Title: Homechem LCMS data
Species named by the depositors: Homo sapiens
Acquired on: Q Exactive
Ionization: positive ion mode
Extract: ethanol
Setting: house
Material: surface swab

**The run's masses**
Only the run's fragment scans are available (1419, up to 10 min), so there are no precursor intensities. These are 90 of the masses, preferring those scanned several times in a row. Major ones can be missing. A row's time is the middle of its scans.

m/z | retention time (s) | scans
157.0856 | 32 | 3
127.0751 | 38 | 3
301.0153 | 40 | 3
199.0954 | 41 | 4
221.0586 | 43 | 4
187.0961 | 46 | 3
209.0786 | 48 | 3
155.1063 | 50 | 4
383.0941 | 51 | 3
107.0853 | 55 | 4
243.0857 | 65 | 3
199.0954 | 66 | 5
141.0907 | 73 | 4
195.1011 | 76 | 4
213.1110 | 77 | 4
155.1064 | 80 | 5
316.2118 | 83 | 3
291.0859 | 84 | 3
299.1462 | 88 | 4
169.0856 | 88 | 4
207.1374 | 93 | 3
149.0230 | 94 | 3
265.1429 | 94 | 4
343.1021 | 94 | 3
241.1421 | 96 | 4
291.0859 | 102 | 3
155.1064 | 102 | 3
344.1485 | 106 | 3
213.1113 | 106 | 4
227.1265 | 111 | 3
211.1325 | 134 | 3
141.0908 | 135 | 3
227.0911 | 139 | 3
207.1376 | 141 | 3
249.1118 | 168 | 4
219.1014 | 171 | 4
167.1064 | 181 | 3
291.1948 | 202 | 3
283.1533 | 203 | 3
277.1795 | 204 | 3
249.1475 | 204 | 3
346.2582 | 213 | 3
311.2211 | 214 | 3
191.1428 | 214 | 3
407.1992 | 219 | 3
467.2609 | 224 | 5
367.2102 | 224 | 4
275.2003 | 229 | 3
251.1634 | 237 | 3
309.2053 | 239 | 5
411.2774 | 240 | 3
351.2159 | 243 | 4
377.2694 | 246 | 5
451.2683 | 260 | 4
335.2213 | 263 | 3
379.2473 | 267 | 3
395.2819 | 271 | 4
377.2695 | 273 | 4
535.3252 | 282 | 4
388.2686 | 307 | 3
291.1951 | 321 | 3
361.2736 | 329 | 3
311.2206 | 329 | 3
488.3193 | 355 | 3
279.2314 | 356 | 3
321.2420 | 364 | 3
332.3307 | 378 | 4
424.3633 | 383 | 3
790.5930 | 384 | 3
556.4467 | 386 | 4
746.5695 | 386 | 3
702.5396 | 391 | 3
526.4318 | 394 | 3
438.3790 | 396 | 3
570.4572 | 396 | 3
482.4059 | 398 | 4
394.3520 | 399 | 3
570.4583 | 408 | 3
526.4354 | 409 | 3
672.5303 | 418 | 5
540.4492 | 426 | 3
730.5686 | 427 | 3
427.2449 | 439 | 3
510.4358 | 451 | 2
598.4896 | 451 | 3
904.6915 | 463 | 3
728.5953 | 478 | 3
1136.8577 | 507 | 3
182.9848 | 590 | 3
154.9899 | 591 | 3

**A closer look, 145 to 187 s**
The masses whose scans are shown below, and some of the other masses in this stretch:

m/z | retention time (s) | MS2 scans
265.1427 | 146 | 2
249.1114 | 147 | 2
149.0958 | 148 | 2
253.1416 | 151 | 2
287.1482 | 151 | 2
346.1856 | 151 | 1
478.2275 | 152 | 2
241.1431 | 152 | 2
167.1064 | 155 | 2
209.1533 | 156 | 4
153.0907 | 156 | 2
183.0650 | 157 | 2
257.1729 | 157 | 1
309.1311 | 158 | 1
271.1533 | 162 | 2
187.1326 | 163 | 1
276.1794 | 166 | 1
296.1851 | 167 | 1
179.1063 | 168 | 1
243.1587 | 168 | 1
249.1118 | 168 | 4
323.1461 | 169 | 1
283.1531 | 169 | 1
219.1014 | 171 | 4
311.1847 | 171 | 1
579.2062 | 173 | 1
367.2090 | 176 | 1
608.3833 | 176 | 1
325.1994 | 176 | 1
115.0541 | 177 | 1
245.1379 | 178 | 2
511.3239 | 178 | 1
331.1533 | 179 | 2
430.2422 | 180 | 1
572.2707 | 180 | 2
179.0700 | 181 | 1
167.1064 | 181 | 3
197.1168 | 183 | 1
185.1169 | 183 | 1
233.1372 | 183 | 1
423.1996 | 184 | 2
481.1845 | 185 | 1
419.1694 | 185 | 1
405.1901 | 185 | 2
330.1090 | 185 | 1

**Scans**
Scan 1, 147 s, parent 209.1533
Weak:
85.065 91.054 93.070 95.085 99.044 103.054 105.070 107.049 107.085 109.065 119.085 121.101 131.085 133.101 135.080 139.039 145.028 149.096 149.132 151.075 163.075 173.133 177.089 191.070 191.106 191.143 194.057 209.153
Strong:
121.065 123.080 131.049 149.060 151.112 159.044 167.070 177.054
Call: The ion is C13H21O2+.

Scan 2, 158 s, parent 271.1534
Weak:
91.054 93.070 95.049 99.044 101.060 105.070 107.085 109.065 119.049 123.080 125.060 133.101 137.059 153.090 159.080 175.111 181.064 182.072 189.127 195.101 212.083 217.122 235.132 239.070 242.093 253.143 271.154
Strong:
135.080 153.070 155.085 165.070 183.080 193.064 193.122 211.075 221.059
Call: The ion is C14H23O5+. A better scan would help confirm this. (p = 0.97).
Peaks: 91.054: C7H7+ | 93.070: C7H9+ | 95.049: C6H7O+ | 99.044: C5H7O2+ | 101.060: C5H9O2+ | 105.070: C8H9+ | 107.085: C8H11+ | 109.065: C7H9O+ | 119.049: C8H7O+ | 123.080: C8H11O+ | 125.060: C7H9O2+ | 133.101: C10H13+ | 135.080: C9H11O+ | 137.059: C8H9O2+ | 153.070: C12H9+ | 153.090: C9H13O2+ | 155.085: C12H11+ | 159.080: C11H11O+ | 175.111: C12H15O+ | 183.080: C13H11O+ | 189.127: C13H17O+ | 193.122: C12H17O2+ (loss of C2H6O3) | 195.101: C11H15O3+ (loss of C3H8O2) | 217.122: C14H17O2+ (loss of 3 H2O) | 235.132: C14H19O3+ (loss of 2 H2O) | 253.143: C14H21O4+ (loss of H2O) | 271.154: precursor

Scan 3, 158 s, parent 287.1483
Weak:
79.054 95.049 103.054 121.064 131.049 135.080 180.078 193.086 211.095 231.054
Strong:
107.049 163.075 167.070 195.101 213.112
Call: [M+H]+ of C14H22O6; best candidate, uncertain: COc1cc(CCCO)cc(OC)c1OC(CO)CO. (p = 0.68). Class: Benzene and substituted derivatives.
Structure candidates for C14H22O6 [M+H]+, most likely first: 68% COc1cc(CCCO)cc(OC)c1OC(CO)CO | 32% something else
Peaks: 107.049: C7H7O+ | 135.080: C9H11O+ | 167.070: C9H11O3+ | 193.086: C11H13O3+ | 195.101: C11H15O3+ (loss of C3H8O3) | 213.112: C11H17O4+ (loss of C3H6O2)

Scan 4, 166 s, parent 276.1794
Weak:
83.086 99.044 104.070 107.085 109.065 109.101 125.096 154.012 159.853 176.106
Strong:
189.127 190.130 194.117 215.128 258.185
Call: Ion C13H26NO5+, likely [M+H]+ of C13H25NO5; structure open. A better scan would help confirm this. (p = 0.74).
Peaks: 83.086: C6H11+ | 99.044: C5H7O2+ | 104.070: C4H10NO2+ | 107.085: C8H11+ | 109.065: C7H9O+ | 109.101: C8H13+ | 125.096: C8H13O+ | 176.106: C11H14NO+ | 194.117: C11H16NO2+ | 215.128: C11H19O4+ (loss of C2H7NO)

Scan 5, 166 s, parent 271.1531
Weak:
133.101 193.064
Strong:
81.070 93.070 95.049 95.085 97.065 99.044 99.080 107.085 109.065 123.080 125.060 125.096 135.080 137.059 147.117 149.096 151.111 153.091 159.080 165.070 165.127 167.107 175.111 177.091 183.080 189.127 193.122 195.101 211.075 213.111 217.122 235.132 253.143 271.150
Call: Precursor loses H2O to 253.143, 2 H2O to 235.132, 3 H2O to 217.122, C6H10O4 to 125.096. Tentative formulas, best first: C14H23O5+ 0.88. Assuming C14H23O5+: assigned product ions: 253.143 C14H21O4+, 235.132 C14H19O3+, 217.122 C14H17O2+, 213.111 C11H17O4+, 195.101 C11H15O3+, 193.122 C12H17O2+, 189.127 C13H17O+, 183.080 C13H11O+, 177.091 C11H13O2+, 175.111 C12H15O+, 167.107 C10H15O2+, 165.127 C11H17O+, 159.080 C11H11O+, 153.091 C9H13O2+, 151.111 C10H15O+, 149.096 C10H13O+, 147.117 C11H15+, 137.059 C8H9O2+, 135.080 C9H11O+, 133.101 C10H13+, 125.096 C8H13O+, 125.060 C7H9O2+, 123.080 C8H11O+, 109.065 C7H9O+, 107.085 C8H11+, 99.080 C6H11O+, 99.044 C5H7O2+, 97.065 C6H9O+, 95.085 C7H11+, 95.049 C6H7O+, 93.070 C7H9+, 81.070 C6H9+. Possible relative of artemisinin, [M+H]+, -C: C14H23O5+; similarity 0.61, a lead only.

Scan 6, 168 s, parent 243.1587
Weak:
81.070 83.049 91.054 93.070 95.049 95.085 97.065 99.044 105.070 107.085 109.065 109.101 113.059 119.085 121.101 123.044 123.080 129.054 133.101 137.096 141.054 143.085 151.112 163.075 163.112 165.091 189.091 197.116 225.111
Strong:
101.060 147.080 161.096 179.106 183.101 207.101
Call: Ion C13H23O4+, likely [M+H]+ of C13H22O4; structure open. (p = 0.85).
Peaks: 83.049: C5H7O+ | 99.044: C5H7O2+ | 101.060: C5H9O2+ | 107.085: C8H11+ | 109.065: C7H9O+ | 119.085: C9H11+ | 123.044: C7H7O2+ | 123.080: C8H11O+ | 129.054: C6H9O3+ | 133.101: C10H13+ | 137.096: C9H13O+ | 147.080: C10H11O+ | 151.112: C10H15O+ (loss of C3H8O3) | 161.096: C11H13O+ | 165.091: C10H13O2+ | 179.106: C11H15O2+ | 183.101: C10H15O3+ (loss of C3H8O)

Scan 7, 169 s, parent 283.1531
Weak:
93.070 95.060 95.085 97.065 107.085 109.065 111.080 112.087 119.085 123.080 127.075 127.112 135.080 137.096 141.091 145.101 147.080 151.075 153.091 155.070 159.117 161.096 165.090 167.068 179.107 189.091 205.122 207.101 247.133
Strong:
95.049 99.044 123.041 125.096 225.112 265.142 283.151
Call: Precursor loses H2O to 265.142, 2 H2O to 247.133, C6H10O4 to 137.096. Fragments with one fitting formula: 159.117 C12H15+, 155.070 C8H11O3+, 145.101 C11H13+, 141.091 C8H13O2+, 137.096 C9H13O+, 135.080 C9H11O+, 127.112 C8H15O+, 127.075 C7H11O2+, 125.096 C8H13O+, 123.080 C8H11O+, 119.085 C9H11+, 112.087 C5H10N3+, 111.080 C7H11O+, 109.065 C7H9O+, 107.085 C8H11+, 99.044 C5H7O2+, 97.065 C6H9O+, 95.085 C7H11+, 95.060 C5H7N2+, 95.049 C6H7O+, 93.070 C7H9+.

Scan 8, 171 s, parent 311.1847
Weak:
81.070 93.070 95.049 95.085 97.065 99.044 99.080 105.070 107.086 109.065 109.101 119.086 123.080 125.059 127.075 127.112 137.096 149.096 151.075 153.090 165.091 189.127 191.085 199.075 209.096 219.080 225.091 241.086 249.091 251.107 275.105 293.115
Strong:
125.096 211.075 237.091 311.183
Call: Best ion formula, uncertain: C17H27O5+. A better scan would help confirm this. Some main peaks are unassigned, so the spectrum may be mixed.

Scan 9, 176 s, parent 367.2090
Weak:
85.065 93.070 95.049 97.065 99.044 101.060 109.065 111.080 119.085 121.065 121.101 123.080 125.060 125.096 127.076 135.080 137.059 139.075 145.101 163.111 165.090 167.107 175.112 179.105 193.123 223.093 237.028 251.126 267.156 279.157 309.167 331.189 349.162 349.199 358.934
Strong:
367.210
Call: Best ion formula, uncertain: C18H32NaO6+. (p = 0.74).
Peaks: 85.065: C5H9O+ | 93.070: C7H9+ | 95.049: C6H7O+ | 97.065: C6H9O+ | 99.044: C5H7O2+ | 101.060: C5H9O2+ | 109.065: C7H9O+ | 111.080: C7H11O+ | 119.085: C9H11+ | 121.065: C8H9O+ | 121.101: C9H13+ | 123.080: C8H11O+ | 125.060: C7H9O2+ | 125.096: C8H13O+ | 127.076: C7H11O2+ | 135.080: C9H11O+ | 137.059: C8H9O2+ | 139.075: C8H11O2+ | 145.101: C11H13+ | 163.111: C11H15O+ | 165.090: C10H13O2+ | 167.107: C10H15O2+ | 175.112: C12H15O+ | 193.123: C12H17O2+ | 223.093: C10H16NaO4+ | 267.156: C13H24NaO4+ | 279.157: C14H24NaO4+ (loss of C4H8O2) | 309.167: C15H26NaO5+ (loss of C3H6O) | 349.199: C18H30NaO5+ (loss of H2O) | 367.210: precursor

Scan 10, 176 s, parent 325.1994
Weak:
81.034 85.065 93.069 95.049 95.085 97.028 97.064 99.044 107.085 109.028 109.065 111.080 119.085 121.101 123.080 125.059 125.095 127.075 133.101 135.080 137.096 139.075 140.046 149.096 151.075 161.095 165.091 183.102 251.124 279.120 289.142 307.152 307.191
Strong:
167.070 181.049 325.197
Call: Tentative formulas, best first: C18H29O5+ 0.81. Assuming C18H29O5+: assigned product ions: 183.102 C10H15O3+, 181.049 C9H9O4+, 167.070 C9H11O3+, 165.091 C10H13O2+, 161.095 C11H13O+, 151.075 C9H11O2+, 149.096 C10H13O+, 139.075 C8H11O2+, 137.096 C9H13O+, 135.080 C9H11O+, 133.101 C10H13+, 127.075 C7H11O2+, 125.095 C8H13O+, 125.059 C7H9O2+, 123.080 C8H11O+, 121.101 C9H13+, 119.085 C9H11+, 111.080 C7H11O+, 109.065 C7H9O+, 109.028 C6H5O2+, 107.085 C8H11+, 99.044 C5H7O2+, 97.064 C6H9O+, 97.028 C5H5O2+, 95.085 C7H11+, 95.049 C6H7O+, 93.069 C7H9+, 85.065 C5H9O+, 81.034 C5H5O+.

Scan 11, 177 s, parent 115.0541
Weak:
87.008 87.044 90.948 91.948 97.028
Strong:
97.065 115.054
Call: Best ion formula, uncertain: C9H7+. May be an in-source fragment.

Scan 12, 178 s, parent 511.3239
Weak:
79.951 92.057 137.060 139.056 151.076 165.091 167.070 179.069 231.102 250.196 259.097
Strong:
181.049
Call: Fragments with one fitting formula: 167.070 C9H11O3+, 137.060 C8H9O2+.

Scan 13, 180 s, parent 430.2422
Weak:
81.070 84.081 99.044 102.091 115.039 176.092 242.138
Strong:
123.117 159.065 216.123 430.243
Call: [M+H]+ of C21H35NO8, probably COC(=O)CCC(=O)OCCN1C(C)(C)CC(OC(=O)CCC(=O)OC)CC1(C)C. (p = 0.78).
Structure candidates for C21H35NO8 [M+H]+, most likely first: 78% COC(=O)CCC(=O)OCCN1C(C)(C)CC(OC(=O)CCC(=O)OC)CC1(C)C | 22% something else
Peaks: 81.070: C6H9+ | 84.081: C5H10N+ tetrahydropyridinium (piperidine type) | 99.044: C5H7O2+ | 102.091: C5H12NO+ | 115.039: C5H7O3+ | 123.117: C9H15+ | 159.065: C7H11O4+ | 176.092: C7H14NO4+ | 216.123: C10H18NO4+ | 430.243: precursor

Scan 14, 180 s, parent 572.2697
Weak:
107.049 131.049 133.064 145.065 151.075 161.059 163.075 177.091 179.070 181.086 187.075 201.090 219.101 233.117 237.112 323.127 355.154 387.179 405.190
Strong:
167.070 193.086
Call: Tentatively Ssioriside, COc1cc(CC(CO)C(COC2OCC(O)C(O)C2O)Cc2cc(OC)c(O)c(OC)c2)cc(OC)c1O or a related isomer (C27H38O12, [M+NH4]+). (p = 0.69). Class: Lignan glycosides.
Peaks: 107.049: C7H7O+ | 131.049: C9H7O+ | 151.075: C9H11O2+ | 161.059: C10H9O2+ | 163.075: C10H11O2+ | 167.070: C9H11O3+ | 181.086: C10H13O3+ | 193.086: C11H13O3+ | 233.117: C14H17O3+ | 405.190: C22H29O7+

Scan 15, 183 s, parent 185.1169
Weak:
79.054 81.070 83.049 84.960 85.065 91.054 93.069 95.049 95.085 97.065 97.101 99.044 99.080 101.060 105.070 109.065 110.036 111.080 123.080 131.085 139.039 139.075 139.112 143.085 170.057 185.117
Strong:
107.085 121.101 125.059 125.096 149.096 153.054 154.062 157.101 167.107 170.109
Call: Ion C10H17O3+, likely [M+H]+ of C10H16O3; structure open. (p = 0.80).
Peaks: 79.054: C6H7+ | 81.070: C6H9+ | 83.049: C5H7O+ | 85.065: C5H9O+ | 91.054: C7H7+ | 93.069: C7H9+ (loss of C3H8O3) | 95.049: C6H7O+ (loss of C4H10O2) | 95.085: C7H11+ (loss of C3H6O3) | 97.065: C6H9O+ (loss of C4H8O2) | 97.101: C7H13+ (loss of C3H4O3) | 99.044: C5H7O2+ (loss of C5H10O) | 99.080: C6H11O+ (loss of C4H6O2) | 101.060: C5H9O2+ (loss of C5H8O) | 105.070: C8H9+ | 107.085: C8H11+ (loss of C2H6O3) | 109.065: C7H9O+ (loss of C3H8O2) | 111.080: C7H11O+ (loss of C3H6O2) | 121.101: C9H13+ (loss of CH2O2 + H2O) | 123.080: C8H11O+ (loss of C2H6O2) | 125.059: C7H9O2+ (loss of C3H8O) | 125.096: C8H13O+ (loss of C2H4O2) | 131.085: C10H11+ (loss of 3 H2O) | 139.075: C8H11O2+ (loss of C2H6O) | 139.112: C9H15O+ (loss of CH2O2) | 149.096: C10H13O+ (loss of 2 H2O) | 167.107: C10H15O2+ (loss of H2O) | 185.117: precursor

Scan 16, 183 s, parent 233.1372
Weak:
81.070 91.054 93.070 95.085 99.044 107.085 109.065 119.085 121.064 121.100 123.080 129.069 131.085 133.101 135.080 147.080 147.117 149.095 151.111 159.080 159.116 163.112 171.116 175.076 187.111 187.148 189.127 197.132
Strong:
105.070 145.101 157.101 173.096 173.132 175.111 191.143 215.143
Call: Best ion formula, uncertain: C11H21O5+. Another ion of the same compound would help confirm this.

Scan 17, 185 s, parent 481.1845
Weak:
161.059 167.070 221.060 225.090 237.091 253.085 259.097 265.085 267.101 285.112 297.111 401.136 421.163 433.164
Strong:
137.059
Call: Best ion formula, uncertain: C27H29O8+. (p = 0.86).
Peaks: 137.059: C8H9O2+ | 265.085: C17H13O3+ | 285.112: C17H17O4+ | 297.111: C18H17O4+

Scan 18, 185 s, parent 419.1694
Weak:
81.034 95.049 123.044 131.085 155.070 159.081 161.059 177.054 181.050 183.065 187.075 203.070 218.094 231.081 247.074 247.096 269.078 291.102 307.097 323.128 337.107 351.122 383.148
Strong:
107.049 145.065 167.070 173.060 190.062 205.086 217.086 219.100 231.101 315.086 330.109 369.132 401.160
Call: [M+H]+ of C22H26O8; best candidate, uncertain: syringaresinol, COc1cc(C2OCC3C(c4cc(OC)c(O)c(OC)c4)OCC23)cc(OC)c1O. (p = 0.63).
Structure candidates for C22H26O8 [M+H]+, most likely first: 63% syringaresinol, COc1cc(C2OCC3C(c4cc(OC)c(O)c(OC)c4)OCC23)cc(OC)c1O | 37% something else
Peaks: 81.034: C5H5O+ | 95.049: C6H7O+ | 107.049: C7H7O+ | 123.044: C7H7O2+ | 131.085: C10H11+ | 145.065: C10H9O+ | 155.070: C8H11O3+ | 159.081: C11H11O+ | 161.059: C10H9O2+ | 167.070: C9H11O3+ | 173.060: C11H9O2+ | 177.054: C10H9O3+ | 181.050: C9H9O4+ | 183.065: C9H11O4+ | 187.075: C12H11O2+ | 190.062: C11H10O3+• | 203.070: C12H11O3+ | 205.086: C12H13O3+ | 217.086: C13H13O3+ | 218.094: C13H14O3+• | 219.100: C13H15O3+ | 231.101: C14H15O3+ | 247.096: C14H15O4+ | 307.097: C19H15O4+ | 315.086: C17H15O6+ | 323.128: C20H19O4+ | 330.109: C18H18O6+• | 337.107: C20H17O5+ | 351.122: C21H19O5+ | 369.132: C21H21O6+ | 383.148: C22H23O6+ (loss of 2 H2O) | 401.160: C22H25O7+ (loss of H2O)

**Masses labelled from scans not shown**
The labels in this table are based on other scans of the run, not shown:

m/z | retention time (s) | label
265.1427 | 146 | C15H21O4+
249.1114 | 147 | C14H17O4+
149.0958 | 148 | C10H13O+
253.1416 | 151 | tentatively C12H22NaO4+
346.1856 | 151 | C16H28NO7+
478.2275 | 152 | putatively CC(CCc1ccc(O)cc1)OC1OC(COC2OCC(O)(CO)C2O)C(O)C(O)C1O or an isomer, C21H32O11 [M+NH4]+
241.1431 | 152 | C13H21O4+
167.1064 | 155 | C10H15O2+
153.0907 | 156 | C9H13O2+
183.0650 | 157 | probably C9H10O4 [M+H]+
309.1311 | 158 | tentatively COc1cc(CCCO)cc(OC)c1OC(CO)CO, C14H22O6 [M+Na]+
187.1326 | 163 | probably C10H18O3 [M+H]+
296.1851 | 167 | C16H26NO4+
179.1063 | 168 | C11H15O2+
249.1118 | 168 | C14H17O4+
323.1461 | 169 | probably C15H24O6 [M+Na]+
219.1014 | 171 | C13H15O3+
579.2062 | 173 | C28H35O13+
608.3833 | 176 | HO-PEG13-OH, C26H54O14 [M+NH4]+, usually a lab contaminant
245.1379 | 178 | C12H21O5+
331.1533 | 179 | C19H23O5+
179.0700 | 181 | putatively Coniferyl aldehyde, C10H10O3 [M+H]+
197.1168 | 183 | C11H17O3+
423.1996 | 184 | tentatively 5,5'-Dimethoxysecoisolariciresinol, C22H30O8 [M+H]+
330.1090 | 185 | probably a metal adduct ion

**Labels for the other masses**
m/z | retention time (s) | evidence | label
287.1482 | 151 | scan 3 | tentatively COc1cc(CCCO)cc(OC)c1OC(CO)CO, C14H22O6 [M+H]+
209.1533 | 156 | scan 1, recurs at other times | probably C13H21O2+ (perhaps background, or a peak's tail)
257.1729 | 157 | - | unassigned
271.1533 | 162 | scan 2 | probably C14H23O5+
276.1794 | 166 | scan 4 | probably C13H25NO5 [M+H]+
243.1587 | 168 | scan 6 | probably C13H22O4 [M+H]+
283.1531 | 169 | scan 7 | unassigned
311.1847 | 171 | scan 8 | tentatively C17H27O5+ (the spectrum may be mixed)
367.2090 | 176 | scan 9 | tentatively C18H32NaO6+
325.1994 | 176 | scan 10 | unassigned
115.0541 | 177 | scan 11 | tentatively C9H7+
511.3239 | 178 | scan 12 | unassigned
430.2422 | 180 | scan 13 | likely COC(=O)CCC(=O)OCCN1C(C)(C)CC(OC(=O)CCC(=O)OC)CC1(C)C, C21H35NO8 [M+H]+, usually a lab contaminant
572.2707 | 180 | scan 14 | tentatively Ssioriside or an isomer, C27H38O12 [M+NH4]+
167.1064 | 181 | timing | probably [M+H-H2O]+ of the molecule that gives 185.1169 (C10H16O3)
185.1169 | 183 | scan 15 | probably C10H16O3 [M+H]+
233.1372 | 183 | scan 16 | tentatively C11H21O5+
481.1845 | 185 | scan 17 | tentatively C27H29O8+
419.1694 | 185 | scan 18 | tentatively syringaresinol, C22H26O8 [M+H]+
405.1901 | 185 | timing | probably [M+H-H2O]+ of the molecule that gives 423.1996 (tentatively 5,5'-Dimethoxysecoisolariciresinol)

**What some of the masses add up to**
- At 183 s, 2 masses probably come from one molecule, C10H16O3: 185.1169 [M+H]+ and 167.1064 [M+H-H2O]+.
- At 184 s, 2 masses probably come from one molecule, tentatively 5,5'-Dimethoxysecoisolariciresinol (C22H30O8): 423.1996 [M+H]+ and 405.1901 [M+H-H2O]+.